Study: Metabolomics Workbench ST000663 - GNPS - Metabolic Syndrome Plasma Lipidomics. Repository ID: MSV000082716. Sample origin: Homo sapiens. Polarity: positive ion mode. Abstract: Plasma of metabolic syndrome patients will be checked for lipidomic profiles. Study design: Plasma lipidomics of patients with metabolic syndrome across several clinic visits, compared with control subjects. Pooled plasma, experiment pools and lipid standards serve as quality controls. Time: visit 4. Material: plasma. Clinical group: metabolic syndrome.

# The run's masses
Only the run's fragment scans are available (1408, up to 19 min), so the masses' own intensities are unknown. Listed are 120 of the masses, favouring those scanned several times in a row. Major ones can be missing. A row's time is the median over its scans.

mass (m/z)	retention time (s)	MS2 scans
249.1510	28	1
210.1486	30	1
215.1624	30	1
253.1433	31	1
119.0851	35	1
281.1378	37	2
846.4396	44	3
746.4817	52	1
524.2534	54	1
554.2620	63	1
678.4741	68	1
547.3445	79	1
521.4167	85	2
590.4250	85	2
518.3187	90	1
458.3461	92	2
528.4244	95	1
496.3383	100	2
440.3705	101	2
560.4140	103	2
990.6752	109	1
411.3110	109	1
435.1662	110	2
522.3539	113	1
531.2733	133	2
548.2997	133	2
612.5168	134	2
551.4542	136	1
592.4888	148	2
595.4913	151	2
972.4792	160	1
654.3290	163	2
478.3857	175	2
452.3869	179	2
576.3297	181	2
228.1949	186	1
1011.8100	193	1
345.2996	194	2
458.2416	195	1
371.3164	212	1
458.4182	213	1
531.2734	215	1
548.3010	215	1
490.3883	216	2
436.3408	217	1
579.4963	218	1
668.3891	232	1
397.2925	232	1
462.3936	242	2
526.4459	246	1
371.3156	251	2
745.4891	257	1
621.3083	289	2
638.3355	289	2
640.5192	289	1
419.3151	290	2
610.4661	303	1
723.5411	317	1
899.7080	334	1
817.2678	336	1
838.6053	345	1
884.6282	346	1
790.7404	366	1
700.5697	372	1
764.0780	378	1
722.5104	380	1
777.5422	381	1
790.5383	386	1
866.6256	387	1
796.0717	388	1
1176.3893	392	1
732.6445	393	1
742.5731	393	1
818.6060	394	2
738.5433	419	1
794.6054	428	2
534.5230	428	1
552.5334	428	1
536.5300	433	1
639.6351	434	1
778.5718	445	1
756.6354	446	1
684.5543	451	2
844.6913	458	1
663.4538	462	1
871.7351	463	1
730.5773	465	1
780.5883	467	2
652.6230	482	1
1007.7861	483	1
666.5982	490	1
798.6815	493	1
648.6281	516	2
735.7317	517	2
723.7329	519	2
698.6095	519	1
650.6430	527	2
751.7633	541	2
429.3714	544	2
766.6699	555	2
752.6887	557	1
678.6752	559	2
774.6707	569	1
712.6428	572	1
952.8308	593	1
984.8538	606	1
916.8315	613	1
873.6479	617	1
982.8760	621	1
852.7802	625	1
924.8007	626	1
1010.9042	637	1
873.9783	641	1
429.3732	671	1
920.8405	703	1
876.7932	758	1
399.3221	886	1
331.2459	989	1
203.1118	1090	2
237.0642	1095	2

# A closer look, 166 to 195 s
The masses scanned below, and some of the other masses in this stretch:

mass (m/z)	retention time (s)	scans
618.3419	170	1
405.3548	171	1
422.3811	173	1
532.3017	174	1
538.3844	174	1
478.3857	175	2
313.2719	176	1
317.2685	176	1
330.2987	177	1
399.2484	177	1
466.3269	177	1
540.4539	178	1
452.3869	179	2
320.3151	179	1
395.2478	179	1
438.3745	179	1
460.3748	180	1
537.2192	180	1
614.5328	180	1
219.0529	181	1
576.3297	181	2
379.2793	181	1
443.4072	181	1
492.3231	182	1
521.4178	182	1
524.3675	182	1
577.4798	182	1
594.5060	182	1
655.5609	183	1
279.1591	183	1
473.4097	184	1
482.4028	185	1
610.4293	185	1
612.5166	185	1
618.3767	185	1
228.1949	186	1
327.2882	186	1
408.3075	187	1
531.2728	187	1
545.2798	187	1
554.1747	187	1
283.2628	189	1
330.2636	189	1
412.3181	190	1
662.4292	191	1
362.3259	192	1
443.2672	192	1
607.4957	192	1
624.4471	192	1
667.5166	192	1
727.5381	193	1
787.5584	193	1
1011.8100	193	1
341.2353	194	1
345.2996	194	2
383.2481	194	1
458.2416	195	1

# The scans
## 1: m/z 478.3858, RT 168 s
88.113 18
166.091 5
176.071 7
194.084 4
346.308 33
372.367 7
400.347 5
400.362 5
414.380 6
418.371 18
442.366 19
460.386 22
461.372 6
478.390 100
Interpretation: Ion formula probably C29H52NO4+.

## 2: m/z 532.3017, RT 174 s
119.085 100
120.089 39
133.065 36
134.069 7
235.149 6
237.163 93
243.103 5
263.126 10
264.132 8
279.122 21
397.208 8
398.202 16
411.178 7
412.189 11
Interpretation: Fragments with one fitting formula: 119.085 C9H11+. Candidate ion formulas, none certain: C28H42N3O7+, score 0.13.

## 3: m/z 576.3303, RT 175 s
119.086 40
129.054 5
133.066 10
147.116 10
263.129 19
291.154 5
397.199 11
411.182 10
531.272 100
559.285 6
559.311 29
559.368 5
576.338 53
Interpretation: Losses from the precursor: C2H7N to 531.272. Fragments with one fitting formula: 119.086 C9H11+.

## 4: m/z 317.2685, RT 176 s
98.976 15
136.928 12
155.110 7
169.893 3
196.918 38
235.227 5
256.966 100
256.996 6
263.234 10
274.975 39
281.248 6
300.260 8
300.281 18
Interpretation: Ion C18H37O4+, likely [M+H]+ of C18H36O4; structure open. Much of the strong signal is not assigned to this ion.

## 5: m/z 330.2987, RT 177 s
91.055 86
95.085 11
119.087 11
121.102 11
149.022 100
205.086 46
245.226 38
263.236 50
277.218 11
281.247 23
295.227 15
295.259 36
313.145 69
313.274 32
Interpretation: Ion formula probably C19H40NO3+. This spectrum alone may not be enough to confirm it.

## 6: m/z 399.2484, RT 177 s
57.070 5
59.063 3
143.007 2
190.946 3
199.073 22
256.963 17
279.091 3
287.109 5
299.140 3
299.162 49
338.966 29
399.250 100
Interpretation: [M+H]+ of C18H39O7P; probably Tri(butoxyethyl)phosphate, CCCCOCCOP(=O)(OCCOCCCC)OCCOCCCC or a near isomer. Confidence 0.75.
Structure candidates for C18H39O7P [M+H]+, most likely first:
- Tri(butoxyethyl)phosphate, CCCCOCCOP(=O)(OCCOCCCC)OCCOCCCC 0.41
- something else 0.59
Annotated peaks:
- 57.070 C4H9+
- 199.073 C6H16O5P+
- 299.162 C12H28O6P+
- 399.250 precursor

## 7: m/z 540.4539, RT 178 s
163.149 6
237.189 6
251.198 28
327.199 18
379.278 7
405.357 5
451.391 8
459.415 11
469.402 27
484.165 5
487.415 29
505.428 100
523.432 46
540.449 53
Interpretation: Losses from the precursor: NH3 to 523.432. Fragments with one fitting formula: 163.149 C12H19+.

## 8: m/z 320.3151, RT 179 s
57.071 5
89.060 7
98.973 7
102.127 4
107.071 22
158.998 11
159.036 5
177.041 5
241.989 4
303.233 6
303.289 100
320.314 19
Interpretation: Losses from the precursor: NH3 to 303.289. Fragments with one fitting formula: 107.071 C4H11O3+, 89.060 C4H9O2+, 57.071 C4H9+.

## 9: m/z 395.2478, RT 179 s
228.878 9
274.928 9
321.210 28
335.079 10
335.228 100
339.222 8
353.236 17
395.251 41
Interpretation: Losses from the precursor: C2H4O2 to 335.228. Candidate ion formulas, none certain: C19H39O6S+, score 0.10.

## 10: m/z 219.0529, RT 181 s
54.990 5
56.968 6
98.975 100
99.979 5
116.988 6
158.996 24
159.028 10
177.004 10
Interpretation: Reads as metal adduct ion. Confidence 0.60.

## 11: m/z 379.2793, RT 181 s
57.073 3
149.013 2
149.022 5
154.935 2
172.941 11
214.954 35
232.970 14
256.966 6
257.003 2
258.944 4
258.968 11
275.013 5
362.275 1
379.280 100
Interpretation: Ion formula C21H40NaO4+; adduct and structure open. Another ion of the same compound would help confirm this.

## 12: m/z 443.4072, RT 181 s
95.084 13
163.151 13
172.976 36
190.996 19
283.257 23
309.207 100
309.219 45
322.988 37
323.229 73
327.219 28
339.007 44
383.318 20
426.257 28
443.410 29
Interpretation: Ion formula probably C27H55O4+. A better scan would help confirm this. Much of the strong signal is not assigned to this ion.

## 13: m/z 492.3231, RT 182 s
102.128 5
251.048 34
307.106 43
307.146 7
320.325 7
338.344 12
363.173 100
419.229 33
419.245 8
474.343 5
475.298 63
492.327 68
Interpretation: Ion formula probably C28H47NO4P+. Confidence 0.71.
Structure candidates for C28H43O4P [M+NH4]+, most likely first:
- bis(2,4-ditert-butylphenyl) hydrogen phosphate, CC(C)(C)c1ccc(OP(=O)(O)Oc2ccc(C(C)(C)C)cc2C(C)(C)C)c(C(C)(C)C)c1 0.42
- bis(2,3-ditert-butylphenyl) hydrogen phosphate, CC(C)(C)c1cccc(OP(=O)(O)Oc2cccc(C(C)(C)C)c2C(C)(C)C)c1C(C)(C)C 0.03
- something else 0.55
Annotated peaks:
- 307.146 C17H24O3P+
- 338.344 C22H44NO+
- 363.173 C20H28O4P+
- 475.298 C28H44O4P+ (NH3 lost)
- 492.327 precursor

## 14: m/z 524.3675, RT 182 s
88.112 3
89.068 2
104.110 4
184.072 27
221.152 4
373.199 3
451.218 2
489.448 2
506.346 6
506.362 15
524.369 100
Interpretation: Ion formula C26H55NO7P+; adduct and structure open.

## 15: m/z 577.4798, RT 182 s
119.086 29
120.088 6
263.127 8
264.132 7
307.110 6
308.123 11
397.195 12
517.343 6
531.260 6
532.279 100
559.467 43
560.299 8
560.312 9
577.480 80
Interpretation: Ion formula probably C36H65O5+. A better scan would help confirm this.

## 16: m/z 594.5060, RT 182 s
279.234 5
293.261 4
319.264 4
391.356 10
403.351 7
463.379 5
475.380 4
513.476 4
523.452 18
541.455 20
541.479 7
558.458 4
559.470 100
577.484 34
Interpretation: Ion C36H68NO5+, likely [M+NH4]+ of C36H64O5; structure open. Confidence 0.84.
Annotated peaks:
- 279.234 C18H31O2+
- 391.356 C26H47O2+
- 463.379 C29H51O4+
- 523.452 C36H59O2+
- 541.479 C33H65O5+ (C3H3N lost)
- 559.470 C36H63O4+ (H2O + NH3 lost)
- 577.484 C36H65O5+ (NH3 lost)

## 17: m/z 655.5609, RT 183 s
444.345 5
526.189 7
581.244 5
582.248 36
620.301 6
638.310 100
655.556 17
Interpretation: Ion formula C38H75N2O6+; adduct and structure open. Another ion of the same compound would help confirm this. Much of the strong signal is not assigned to this ion.

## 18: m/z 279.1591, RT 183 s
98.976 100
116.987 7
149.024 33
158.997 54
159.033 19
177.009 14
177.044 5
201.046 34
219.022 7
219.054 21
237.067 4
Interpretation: Reads as calcium adduct ion (CaC10H27N2O4+). Confidence 0.73.

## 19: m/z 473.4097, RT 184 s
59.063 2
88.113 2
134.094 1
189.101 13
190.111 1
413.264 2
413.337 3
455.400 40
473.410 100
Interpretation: Ion formula probably C30H53N2O2+. A better scan would help confirm this. Confidence 0.81.
Annotated peaks:
- 88.113 C5H14N+
- 189.101 C11H13N2O+
- 455.400 C30H51N2O+ (H2O lost)
- 473.410 precursor

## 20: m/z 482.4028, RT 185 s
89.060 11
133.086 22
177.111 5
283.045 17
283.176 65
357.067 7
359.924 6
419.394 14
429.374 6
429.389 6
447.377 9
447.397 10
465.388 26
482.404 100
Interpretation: Ion C25H56NO7+, likely [M+NH4]+ of C25H52O7; structure open. A better scan would help confirm this. Confidence 0.89.
Structure candidates for C25H52O7 [M+NH4]+, most likely first:
- CCCCCCCCCCCCCOCCOCCOCCOCCOCCOCCO 0.21
- CCCCCCCCCCCC(C)OCCOCCOCCOCCOCCOCCO (in silico) 0.07
- something else 0.72
Annotated peaks:
- 283.176 C12H27O7+
- 482.404 precursor

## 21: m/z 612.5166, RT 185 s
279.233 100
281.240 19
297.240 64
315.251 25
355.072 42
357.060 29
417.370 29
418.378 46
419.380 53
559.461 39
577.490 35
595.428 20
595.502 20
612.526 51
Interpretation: Ion formula probably C36H70NO6+.

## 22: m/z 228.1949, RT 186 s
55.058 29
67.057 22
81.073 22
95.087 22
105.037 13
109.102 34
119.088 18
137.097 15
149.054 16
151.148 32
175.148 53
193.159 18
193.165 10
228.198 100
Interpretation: Losses from the precursor: H2O + NH3 to 193.159. Fragments with one fitting formula: 151.148 C11H19+, 109.102 C8H13+. Candidate ion formulas, none certain: C13H26NO2+, score 0.40.

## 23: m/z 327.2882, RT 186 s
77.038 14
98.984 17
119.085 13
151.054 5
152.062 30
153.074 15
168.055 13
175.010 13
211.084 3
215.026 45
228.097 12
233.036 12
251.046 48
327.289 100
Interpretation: Ion formula probably C20H39O3+. A better scan would help confirm this.

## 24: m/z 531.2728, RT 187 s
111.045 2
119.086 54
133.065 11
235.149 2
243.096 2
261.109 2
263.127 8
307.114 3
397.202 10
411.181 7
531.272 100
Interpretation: Ion formula probably C33H39O6+. Another ion of the same compound would help confirm this. Confidence 0.81.
Annotated peaks:
- 119.086 C9H11+
- 133.065 C9H9O+
- 263.127 C15H19O4+
- 397.202 C24H29O5+
- 411.181 C24H27O6+
- 531.272 precursor

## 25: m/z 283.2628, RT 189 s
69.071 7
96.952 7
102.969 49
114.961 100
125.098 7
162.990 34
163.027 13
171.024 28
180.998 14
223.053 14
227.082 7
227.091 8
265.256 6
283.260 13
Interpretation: Ion formula probably C18H35O2+. Much of the strong signal is not assigned to this ion.

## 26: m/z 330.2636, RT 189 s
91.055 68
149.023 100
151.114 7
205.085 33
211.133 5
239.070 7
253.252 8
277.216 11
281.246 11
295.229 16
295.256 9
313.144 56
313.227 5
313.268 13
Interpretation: Ion formula C18H36NO4+; adduct and structure open.

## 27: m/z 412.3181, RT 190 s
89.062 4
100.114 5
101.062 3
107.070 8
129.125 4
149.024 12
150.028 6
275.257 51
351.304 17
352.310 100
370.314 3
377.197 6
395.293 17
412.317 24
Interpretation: Losses from the precursor: NH3 to 395.293. Fragments with one fitting formula: 107.070 C4H11O3+. Candidate ion formulas, none certain: C22H42N3O4+, score 0.30.

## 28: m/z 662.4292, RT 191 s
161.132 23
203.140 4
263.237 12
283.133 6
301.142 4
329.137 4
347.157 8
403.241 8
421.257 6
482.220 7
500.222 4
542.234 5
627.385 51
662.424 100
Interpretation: Ion formula probably C37H60NO9+. Confidence 0.62.
Annotated peaks:
- 161.132 C12H17+
- 263.237 C18H31O+
- 283.133 C18H19O3+
- 301.142 C18H21O4+
- 329.137 C19H21O5+
- 347.157 C15H25NO8+•
- 421.257 C24H37O6+
- 627.385 C37H55O8+ (H2O + NH3 lost)
- 662.424 precursor

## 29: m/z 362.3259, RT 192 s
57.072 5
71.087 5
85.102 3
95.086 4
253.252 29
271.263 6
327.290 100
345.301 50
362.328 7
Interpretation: Likely the lipid MG 17:0 (C20H40O4, [M+NH4]+). Confidence 0.83.
Annotated peaks:
- 95.086 C7H11+
- 253.252 C17H33O+
- 271.263 C17H35O2+ (C3H9NO2 lost)
- 327.290 C20H39O3+ (H2O + NH3 lost)
- 345.301 C20H41O4+ (NH3 lost)
- 362.328 precursor

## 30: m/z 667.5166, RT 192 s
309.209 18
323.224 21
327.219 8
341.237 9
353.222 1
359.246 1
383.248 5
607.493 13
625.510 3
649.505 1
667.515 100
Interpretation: Losses from the precursor: C2H2O to 625.510. Candidate ion formulas, none certain: C38H72N2O5P+, score 0.16.

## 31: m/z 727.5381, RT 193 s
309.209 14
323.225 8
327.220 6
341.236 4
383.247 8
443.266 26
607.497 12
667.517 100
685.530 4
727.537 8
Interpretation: Losses from the precursor: C2H4O2 to 667.517. Candidate ion formulas, none certain: C40H76N2O7P+, score 0.18.

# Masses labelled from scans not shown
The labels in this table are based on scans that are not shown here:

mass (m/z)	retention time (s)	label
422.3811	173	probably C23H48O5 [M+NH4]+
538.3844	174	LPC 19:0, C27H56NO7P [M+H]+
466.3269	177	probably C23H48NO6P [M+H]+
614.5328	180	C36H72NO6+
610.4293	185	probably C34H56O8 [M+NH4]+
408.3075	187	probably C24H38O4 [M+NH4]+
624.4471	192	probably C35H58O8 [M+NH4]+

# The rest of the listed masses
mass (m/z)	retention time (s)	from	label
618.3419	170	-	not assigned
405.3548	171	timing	probably [M+H]+ of the molecule that gives 422.3811 (C23H48O5)
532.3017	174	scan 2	not assigned
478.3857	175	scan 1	tentatively C29H52NO4+
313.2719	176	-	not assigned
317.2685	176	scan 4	probably C18H36O4 [M+H]+ (the spectrum may be mixed)
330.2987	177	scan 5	tentatively C19H40NO3+
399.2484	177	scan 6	likely Tri(butoxyethyl)phosphate or an isomer, C18H39O7P [M+H]+, usually a lab contaminant
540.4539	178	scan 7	not assigned
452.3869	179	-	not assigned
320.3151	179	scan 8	not assigned
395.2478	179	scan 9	not assigned
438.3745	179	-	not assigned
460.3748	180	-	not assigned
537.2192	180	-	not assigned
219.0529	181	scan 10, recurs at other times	probably a metal adduct ion (perhaps background, or a peak's tail)
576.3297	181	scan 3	not assigned
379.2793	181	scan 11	probably C21H40NaO4+
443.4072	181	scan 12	tentatively C27H55O4+ (the spectrum may be mixed)
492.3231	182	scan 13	tentatively C28H47NO4P+
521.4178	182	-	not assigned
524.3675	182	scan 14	probably C26H55NO7P+
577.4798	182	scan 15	tentatively C36H65O5+
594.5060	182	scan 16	probably C36H64O5 [M+NH4]+
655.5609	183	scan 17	probably C38H75N2O6+ (the spectrum may be mixed)
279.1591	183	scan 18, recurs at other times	probably a calcium adduct ion (perhaps background, or a peak's tail)
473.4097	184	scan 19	tentatively C30H53N2O2+
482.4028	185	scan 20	probably C25H52O7 [M+NH4]+
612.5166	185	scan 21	tentatively C36H70NO6+
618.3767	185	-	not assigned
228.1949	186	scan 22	not assigned
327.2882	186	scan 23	tentatively C20H39O3+
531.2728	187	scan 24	tentatively C33H39O6+
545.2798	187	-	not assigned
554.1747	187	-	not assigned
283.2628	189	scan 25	tentatively C18H35O2+ (the spectrum may be mixed)
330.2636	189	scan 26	probably C18H36NO4+
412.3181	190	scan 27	not assigned
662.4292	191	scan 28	tentatively C37H60NO9+
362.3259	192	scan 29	likely MG 17:0, C20H40O4 [M+NH4]+
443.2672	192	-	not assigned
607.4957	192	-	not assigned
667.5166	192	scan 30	not assigned
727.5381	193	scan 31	not assigned
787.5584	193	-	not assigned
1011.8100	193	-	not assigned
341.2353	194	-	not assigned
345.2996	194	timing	probably [M+H]+ of the molecule that gives 362.3259 (likely MG 17:0)
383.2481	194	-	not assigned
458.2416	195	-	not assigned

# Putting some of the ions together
- At 173 s, 2 masses probably come from one molecule, C23H48O5: 422.3811 [M+NH4]+ and 405.3548 [M+H]+.
- At 192 s, 2 masses probably come from one molecule, likely MG 17:0 (C20H40O4): 362.3259 [M+NH4]+ and 345.2996 [M+H]+.